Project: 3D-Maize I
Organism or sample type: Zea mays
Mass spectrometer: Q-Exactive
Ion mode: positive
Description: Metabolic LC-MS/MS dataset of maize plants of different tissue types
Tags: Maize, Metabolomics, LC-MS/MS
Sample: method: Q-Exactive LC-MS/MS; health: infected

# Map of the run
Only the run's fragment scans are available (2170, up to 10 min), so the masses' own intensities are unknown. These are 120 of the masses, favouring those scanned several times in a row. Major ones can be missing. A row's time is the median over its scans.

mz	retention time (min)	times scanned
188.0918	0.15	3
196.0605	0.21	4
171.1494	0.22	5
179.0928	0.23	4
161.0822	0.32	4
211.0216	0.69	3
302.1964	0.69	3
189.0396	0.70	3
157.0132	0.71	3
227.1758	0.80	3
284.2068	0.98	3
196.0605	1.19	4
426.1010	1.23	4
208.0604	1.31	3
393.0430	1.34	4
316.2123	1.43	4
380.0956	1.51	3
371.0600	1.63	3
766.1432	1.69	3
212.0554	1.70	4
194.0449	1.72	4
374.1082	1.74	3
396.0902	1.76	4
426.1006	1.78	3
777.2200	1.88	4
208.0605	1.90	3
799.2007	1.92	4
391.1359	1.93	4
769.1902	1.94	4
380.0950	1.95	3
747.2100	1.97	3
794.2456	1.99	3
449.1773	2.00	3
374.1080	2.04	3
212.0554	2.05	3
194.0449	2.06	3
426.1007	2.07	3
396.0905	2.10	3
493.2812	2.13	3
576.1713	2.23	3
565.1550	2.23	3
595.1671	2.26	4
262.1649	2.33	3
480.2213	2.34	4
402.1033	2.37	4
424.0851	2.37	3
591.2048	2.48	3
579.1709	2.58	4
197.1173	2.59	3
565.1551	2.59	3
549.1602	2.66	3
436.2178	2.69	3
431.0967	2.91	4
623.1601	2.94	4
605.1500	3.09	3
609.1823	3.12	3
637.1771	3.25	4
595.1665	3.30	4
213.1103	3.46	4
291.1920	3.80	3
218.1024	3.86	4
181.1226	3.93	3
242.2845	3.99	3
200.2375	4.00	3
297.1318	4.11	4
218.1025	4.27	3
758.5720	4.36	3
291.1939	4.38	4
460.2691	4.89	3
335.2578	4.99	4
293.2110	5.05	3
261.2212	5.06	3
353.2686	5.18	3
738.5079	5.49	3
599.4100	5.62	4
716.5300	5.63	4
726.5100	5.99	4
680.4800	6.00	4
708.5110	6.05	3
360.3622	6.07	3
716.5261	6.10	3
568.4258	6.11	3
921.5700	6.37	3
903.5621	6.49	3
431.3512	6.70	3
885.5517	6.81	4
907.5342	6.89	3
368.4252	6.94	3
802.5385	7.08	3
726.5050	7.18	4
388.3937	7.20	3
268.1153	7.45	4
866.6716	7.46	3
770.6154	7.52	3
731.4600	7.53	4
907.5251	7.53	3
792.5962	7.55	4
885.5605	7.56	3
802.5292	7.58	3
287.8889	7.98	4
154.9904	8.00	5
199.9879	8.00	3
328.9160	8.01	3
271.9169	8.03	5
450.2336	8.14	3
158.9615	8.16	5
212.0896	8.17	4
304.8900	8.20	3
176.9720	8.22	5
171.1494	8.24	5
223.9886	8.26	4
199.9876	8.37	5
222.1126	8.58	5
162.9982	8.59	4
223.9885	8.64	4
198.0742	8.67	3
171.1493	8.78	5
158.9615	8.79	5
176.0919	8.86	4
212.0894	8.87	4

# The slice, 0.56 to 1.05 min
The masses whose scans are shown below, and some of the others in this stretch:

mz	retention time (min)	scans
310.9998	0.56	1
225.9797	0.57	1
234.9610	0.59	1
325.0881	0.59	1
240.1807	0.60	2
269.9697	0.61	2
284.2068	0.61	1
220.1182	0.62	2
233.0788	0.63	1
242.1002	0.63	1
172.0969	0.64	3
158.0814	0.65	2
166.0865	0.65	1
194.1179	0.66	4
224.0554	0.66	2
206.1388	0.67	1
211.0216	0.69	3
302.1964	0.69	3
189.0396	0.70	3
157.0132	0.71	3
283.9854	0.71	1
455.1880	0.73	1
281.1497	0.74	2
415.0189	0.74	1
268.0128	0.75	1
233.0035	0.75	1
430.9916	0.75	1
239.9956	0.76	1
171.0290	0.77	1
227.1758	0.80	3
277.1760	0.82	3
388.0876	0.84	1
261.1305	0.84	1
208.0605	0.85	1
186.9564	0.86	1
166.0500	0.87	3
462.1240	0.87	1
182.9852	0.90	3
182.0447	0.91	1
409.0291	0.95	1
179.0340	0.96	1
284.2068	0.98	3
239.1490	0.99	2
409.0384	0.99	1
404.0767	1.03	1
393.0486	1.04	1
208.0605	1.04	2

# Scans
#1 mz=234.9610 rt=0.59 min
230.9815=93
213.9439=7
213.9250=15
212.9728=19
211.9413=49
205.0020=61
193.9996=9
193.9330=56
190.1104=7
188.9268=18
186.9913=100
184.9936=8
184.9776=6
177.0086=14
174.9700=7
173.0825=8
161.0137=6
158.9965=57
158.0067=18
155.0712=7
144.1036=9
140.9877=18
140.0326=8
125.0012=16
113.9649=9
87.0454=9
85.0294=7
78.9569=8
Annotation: Unassigned.

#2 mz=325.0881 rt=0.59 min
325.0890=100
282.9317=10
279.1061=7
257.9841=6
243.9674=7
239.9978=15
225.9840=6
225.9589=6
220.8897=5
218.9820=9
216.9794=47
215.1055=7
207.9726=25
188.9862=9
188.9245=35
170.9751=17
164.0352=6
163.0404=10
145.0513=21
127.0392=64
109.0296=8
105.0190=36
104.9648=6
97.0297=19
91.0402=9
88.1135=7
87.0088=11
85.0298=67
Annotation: By mass alone: 145.0513 C7H5N4+, 127.0392 C6H7O3+, 105.0190 C3H5O4+.

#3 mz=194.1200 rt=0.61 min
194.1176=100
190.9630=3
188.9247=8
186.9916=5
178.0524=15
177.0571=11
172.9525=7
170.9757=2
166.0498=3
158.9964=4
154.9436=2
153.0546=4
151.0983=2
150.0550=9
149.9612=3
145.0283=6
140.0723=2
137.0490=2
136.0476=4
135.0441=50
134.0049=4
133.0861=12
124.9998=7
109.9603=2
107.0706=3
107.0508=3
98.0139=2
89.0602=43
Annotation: Ion C11H16NO2+, likely [M+H]+ of C11H15NO2; structure open.
Peak assignments: 135.0441 C8H7O2+ | 150.0550 C8H8NO2+ | 194.1176 C11H16NO2+ (precursor)

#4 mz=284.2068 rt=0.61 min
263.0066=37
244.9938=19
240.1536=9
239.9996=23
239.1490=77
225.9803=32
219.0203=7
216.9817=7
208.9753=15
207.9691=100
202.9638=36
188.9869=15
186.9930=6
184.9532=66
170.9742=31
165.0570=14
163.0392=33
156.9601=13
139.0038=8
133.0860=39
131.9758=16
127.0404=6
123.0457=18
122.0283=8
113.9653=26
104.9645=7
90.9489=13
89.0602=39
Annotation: Ion C12H30NO6+, likely [M+NH4]+ of C12H26O6; structure open. Some main peaks are unassigned, so the spectrum may be mixed.

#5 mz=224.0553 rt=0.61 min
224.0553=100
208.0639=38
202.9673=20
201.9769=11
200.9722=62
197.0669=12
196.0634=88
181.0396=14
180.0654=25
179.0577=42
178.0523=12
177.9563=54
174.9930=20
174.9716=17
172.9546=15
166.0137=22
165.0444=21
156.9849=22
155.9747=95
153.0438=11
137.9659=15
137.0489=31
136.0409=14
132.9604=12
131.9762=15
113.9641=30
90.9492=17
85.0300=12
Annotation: Tentative composition C10H10NO5+. This scan alone may not settle the call. Some main peaks are unassigned, so the spectrum may be mixed.

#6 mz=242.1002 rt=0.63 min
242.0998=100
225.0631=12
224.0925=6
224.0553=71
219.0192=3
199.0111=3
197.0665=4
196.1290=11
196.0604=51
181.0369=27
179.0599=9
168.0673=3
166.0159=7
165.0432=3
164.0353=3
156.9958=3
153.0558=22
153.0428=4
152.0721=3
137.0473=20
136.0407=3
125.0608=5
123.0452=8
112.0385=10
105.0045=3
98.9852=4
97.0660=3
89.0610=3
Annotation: The ion is C9H17NNaO5+. Another ion of the same compound would help confirm this. Some main peaks are unassigned, so the spectrum may be mixed.

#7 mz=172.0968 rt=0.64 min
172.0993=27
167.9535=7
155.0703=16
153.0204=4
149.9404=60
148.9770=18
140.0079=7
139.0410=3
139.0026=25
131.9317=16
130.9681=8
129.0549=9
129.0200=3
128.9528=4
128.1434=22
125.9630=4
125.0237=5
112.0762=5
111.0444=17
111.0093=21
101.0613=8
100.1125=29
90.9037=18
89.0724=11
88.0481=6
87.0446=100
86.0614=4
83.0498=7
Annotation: The ion is C8H14NO3+. This scan alone may not settle the call.

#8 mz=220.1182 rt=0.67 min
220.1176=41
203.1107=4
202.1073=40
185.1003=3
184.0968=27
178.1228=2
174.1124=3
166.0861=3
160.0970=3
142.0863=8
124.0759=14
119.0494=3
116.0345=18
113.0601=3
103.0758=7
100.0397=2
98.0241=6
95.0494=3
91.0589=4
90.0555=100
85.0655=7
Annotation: Level 2: pantothenic acid | C9H17NO5 | [M+H]+ | C(CC(=O)O)NC(=O)C(O)C(C)(C)CO.
Peak assignments: 85.0655 C5H9O+ | 90.0555 C3H8NO2+ | 95.0494 C6H7O+ | 98.0241 C4H4NO2+ | 100.0397 C4H6NO2+ | 103.0758 C5H11O2+ (*C(O)C(C)(C)CO) | 113.0601 C6H9O2+ | 116.0345 C4H6NO3+ (*C(=O)NCCC(=O)O) | 124.0759 C7H10NO+ | 142.0863 C7H12NO2+ | 160.0970 C7H14NO3+ (*CNC(=O)C(O)C(C)(C)CO) | 166.0861 C9H12NO2+ | 174.1124 C8H16NO3+ | 184.0968 C9H14NO3+ | 202.1073 C9H16NO4+ | 220.1176 C9H18NO5+ (precursor)

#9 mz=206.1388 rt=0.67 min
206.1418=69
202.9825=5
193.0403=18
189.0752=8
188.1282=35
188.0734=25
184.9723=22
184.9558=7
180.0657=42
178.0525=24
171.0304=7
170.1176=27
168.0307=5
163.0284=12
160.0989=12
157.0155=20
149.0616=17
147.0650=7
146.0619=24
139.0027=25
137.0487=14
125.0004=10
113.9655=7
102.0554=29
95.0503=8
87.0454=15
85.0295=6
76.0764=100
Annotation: Precursor loses H2O to 188.1282, 2 H2O to 170.1176. By mass alone: 102.0554 C4H8NO2+, 76.0764 C3H10NO+.

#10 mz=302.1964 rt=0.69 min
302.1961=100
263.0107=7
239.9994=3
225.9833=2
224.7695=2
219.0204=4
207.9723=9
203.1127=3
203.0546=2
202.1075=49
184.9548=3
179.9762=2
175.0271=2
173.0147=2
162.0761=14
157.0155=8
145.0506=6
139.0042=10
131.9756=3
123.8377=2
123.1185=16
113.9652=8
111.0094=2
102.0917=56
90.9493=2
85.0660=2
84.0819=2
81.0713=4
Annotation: Ion C15H28NO5+, likely [M+H]+ of C15H27NO5; structure open. This scan alone may not settle the call.
Chance of each structure for C15H27NO5 [M+H]+: 42% CC1(C)CC(O)CC(C)(C)N1CCOC(=O)CCC(=O)O | 58% other
Peak assignments: 84.0819 C5H10N+ | 102.0917 C5H12NO+ | 145.0506 C6H9O4+ | 162.0761 C6H12NO4+ | 202.1075 C9H16NO4+ | 302.1961 C15H28NO5+ (precursor)

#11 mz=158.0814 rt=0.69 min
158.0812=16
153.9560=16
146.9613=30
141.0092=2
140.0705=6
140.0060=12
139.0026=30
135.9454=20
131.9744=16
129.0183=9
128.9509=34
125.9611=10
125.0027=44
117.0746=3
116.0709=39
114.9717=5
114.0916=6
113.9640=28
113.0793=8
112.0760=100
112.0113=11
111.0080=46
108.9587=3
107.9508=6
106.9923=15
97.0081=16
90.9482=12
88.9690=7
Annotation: [M+H]+ of C7H11NO3; a weak lead is N-acetylproline, CC(=O)N1CCCC1C(=O)O or something close to it. Some main peaks are unassigned, so the spectrum may be mixed.

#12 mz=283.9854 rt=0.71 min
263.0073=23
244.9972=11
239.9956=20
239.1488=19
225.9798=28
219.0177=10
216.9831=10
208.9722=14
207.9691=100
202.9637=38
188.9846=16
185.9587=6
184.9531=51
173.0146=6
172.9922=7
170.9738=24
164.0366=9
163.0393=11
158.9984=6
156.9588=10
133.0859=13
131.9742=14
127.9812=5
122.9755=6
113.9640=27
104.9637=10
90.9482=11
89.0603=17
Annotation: Likely inorganic or metal-containing ion.

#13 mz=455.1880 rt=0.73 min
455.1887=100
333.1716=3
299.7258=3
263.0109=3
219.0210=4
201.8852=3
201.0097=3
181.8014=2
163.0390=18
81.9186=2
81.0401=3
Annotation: Tentatively 1,4,7,14,17,20-hexaoxacyclohexacosane-8,13,21,26-tetrone, O=C1CCCCC(=O)OCCOCCOC(=O)CCCCC(=O)OCCOCCO1 (C20H32O10, [M+Na]+). Another ion of the same compound would help confirm this.
Peak assignments: 163.0390 C9H7O3+ | 333.1716 C19H25O5+ | 455.1887 C20H32NaO10+ (precursor)

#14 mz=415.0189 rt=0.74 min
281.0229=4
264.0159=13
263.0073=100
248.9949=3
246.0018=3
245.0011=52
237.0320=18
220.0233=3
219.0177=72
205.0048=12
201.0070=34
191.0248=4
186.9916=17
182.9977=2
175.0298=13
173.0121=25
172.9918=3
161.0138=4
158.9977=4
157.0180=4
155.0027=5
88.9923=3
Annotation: Likely metal adduct ion.

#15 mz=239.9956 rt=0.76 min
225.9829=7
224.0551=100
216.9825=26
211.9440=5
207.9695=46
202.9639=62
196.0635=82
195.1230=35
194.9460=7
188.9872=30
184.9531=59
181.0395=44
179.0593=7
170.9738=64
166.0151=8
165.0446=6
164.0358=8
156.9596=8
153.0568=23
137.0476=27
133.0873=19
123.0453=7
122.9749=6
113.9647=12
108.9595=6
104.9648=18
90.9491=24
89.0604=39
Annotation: Likely inorganic or metal-containing ion. This scan alone may not settle the call.

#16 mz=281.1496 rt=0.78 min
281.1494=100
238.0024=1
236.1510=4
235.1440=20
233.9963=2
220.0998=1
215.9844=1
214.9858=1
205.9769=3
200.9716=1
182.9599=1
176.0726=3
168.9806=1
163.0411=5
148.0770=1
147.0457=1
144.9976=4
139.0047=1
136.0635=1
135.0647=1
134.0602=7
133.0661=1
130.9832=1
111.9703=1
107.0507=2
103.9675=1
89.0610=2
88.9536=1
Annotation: Tentative composition C14H21N2O4+. This scan alone may not settle the call.
Peak assignments: 134.0602 C8H8NO+ | 235.1440 C13H19N2O2+ | 281.1494 C14H21N2O4+ (precursor)

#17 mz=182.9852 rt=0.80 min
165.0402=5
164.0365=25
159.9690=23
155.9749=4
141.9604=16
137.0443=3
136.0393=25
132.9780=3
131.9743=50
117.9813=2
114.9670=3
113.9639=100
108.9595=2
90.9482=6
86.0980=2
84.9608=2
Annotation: Likely inorganic or metal-containing ion.

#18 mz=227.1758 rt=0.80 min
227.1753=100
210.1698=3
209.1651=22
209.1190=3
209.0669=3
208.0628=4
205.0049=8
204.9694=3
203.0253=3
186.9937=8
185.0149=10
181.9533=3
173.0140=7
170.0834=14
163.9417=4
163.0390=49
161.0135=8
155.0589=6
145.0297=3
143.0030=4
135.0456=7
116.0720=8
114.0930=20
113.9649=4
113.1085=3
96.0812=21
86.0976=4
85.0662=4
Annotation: Tentative composition C12H23N2O2+.

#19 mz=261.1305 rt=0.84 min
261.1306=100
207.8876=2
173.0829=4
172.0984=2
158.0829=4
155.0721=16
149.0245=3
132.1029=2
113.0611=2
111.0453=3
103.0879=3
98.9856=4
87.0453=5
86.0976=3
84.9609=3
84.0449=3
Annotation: Unassigned.

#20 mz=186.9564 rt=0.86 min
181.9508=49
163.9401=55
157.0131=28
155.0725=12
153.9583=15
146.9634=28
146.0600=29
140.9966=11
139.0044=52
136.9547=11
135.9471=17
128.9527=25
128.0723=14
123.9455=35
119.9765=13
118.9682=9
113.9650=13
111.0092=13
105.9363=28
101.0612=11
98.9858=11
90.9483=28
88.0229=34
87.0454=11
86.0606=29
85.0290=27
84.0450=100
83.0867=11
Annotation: Likely inorganic or metal-containing ion.

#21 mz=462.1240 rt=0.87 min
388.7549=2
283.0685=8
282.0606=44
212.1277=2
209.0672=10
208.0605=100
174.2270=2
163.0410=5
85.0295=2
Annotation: Tentative composition C18H24NO13+.
Peak assignments: 208.0605 C10H10NO4+ | 282.0606 C12H12NO7+

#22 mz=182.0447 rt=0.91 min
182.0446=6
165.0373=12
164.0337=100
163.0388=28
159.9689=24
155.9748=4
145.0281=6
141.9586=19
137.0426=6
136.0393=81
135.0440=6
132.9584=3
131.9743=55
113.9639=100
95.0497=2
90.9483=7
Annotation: The ion is C8H8NO4+. This scan alone may not settle the call. Some main peaks are unassigned, so the spectrum may be mixed.

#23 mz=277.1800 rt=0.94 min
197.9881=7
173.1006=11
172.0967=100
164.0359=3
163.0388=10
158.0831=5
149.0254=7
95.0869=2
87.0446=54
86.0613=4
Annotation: Tentative composition C17H25O3+. The call may need more than this one scan. Some main peaks are unassigned, so the spectrum may be mixed.

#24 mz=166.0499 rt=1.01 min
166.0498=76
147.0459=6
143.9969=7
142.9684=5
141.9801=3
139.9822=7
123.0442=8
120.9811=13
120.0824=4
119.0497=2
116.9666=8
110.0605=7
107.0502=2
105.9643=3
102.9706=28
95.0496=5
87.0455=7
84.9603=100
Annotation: Reads as calcium adduct ion (CaC2H12N3O3+).

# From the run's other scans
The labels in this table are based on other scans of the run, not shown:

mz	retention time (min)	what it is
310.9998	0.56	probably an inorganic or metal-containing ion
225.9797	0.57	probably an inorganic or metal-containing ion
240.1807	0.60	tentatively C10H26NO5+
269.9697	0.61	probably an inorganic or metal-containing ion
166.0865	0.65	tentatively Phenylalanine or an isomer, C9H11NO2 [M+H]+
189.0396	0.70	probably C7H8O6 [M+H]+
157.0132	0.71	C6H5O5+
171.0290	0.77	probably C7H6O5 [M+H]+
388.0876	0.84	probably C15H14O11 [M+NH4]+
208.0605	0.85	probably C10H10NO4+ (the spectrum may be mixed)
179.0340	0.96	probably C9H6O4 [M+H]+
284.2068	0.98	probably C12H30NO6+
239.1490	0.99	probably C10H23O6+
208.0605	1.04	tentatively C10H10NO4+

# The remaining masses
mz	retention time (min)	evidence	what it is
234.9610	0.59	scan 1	unknown
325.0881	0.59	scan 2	unknown
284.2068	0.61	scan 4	probably C12H26O6 [M+NH4]+ (the spectrum may be mixed)
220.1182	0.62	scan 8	putatively pantothenic acid, C9H17NO5 [M+H]+
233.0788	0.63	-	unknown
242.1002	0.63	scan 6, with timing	probably [M+Na]+ of the molecule that gives 220.1182 (putatively pantothenic acid)
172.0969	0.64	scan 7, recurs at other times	probably C8H14NO3+ (perhaps background, or a peak's tail)
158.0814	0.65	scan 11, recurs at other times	tentatively N-acetylproline or an isomer, C7H11NO3 [M+H]+ (the spectrum may be mixed) (perhaps background, or a peak's tail)
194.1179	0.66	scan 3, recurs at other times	probably C11H15NO2 [M+H]+ (perhaps background, or a peak's tail)
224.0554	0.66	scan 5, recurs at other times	tentatively C10H10NO5+ (the spectrum may be mixed) (perhaps background, or a peak's tail)
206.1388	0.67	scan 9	unknown
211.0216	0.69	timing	probably [M+Na]+ of the molecule that gives 189.0396 (C7H8O6)
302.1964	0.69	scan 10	probably C15H27NO5 [M+H]+
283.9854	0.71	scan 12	probably an inorganic or metal-containing ion
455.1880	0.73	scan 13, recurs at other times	tentatively 1,4,7,14,17,20-hexaoxacyclohexacosane-8,13,21,26-tetrone, C20H32O10 [M+Na]+, usually a lab contaminant (perhaps background, or a peak's tail)
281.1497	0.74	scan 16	tentatively C14H21N2O4+
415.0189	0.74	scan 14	probably a metal adduct ion
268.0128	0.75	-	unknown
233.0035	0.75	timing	probably [M+2Na-H]+ of the molecule that gives 189.0396 (C7H8O6)
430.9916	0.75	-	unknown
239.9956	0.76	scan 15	probably an inorganic or metal-containing ion
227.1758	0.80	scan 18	tentatively C12H23N2O2+
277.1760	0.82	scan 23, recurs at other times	tentatively C17H25O3+ (the spectrum may be mixed) (perhaps background, or a peak's tail)
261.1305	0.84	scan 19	unknown
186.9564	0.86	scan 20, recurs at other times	probably an inorganic or metal-containing ion (perhaps background, or a peak's tail)
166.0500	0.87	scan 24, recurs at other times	probably a calcium adduct ion (perhaps background, or a peak's tail)
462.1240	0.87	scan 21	tentatively C18H24NO13+
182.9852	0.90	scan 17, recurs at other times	probably an inorganic or metal-containing ion (perhaps background, or a peak's tail)
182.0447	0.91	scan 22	probably C8H8NO4+ (the spectrum may be mixed)
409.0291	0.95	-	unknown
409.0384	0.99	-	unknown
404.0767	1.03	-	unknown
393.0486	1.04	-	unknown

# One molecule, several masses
- At 0.62 min, 2 masses probably come from one molecule, putatively pantothenic acid (C9H17NO5): 220.1182 [M+H]+ and 242.1002 [M+Na]+.
- At 0.70 min, 3 masses probably come from one molecule, C7H8O6: 189.0396 [M+H]+, 211.0216 [M+Na]+ and 233.0035 [M+2Na-H]+.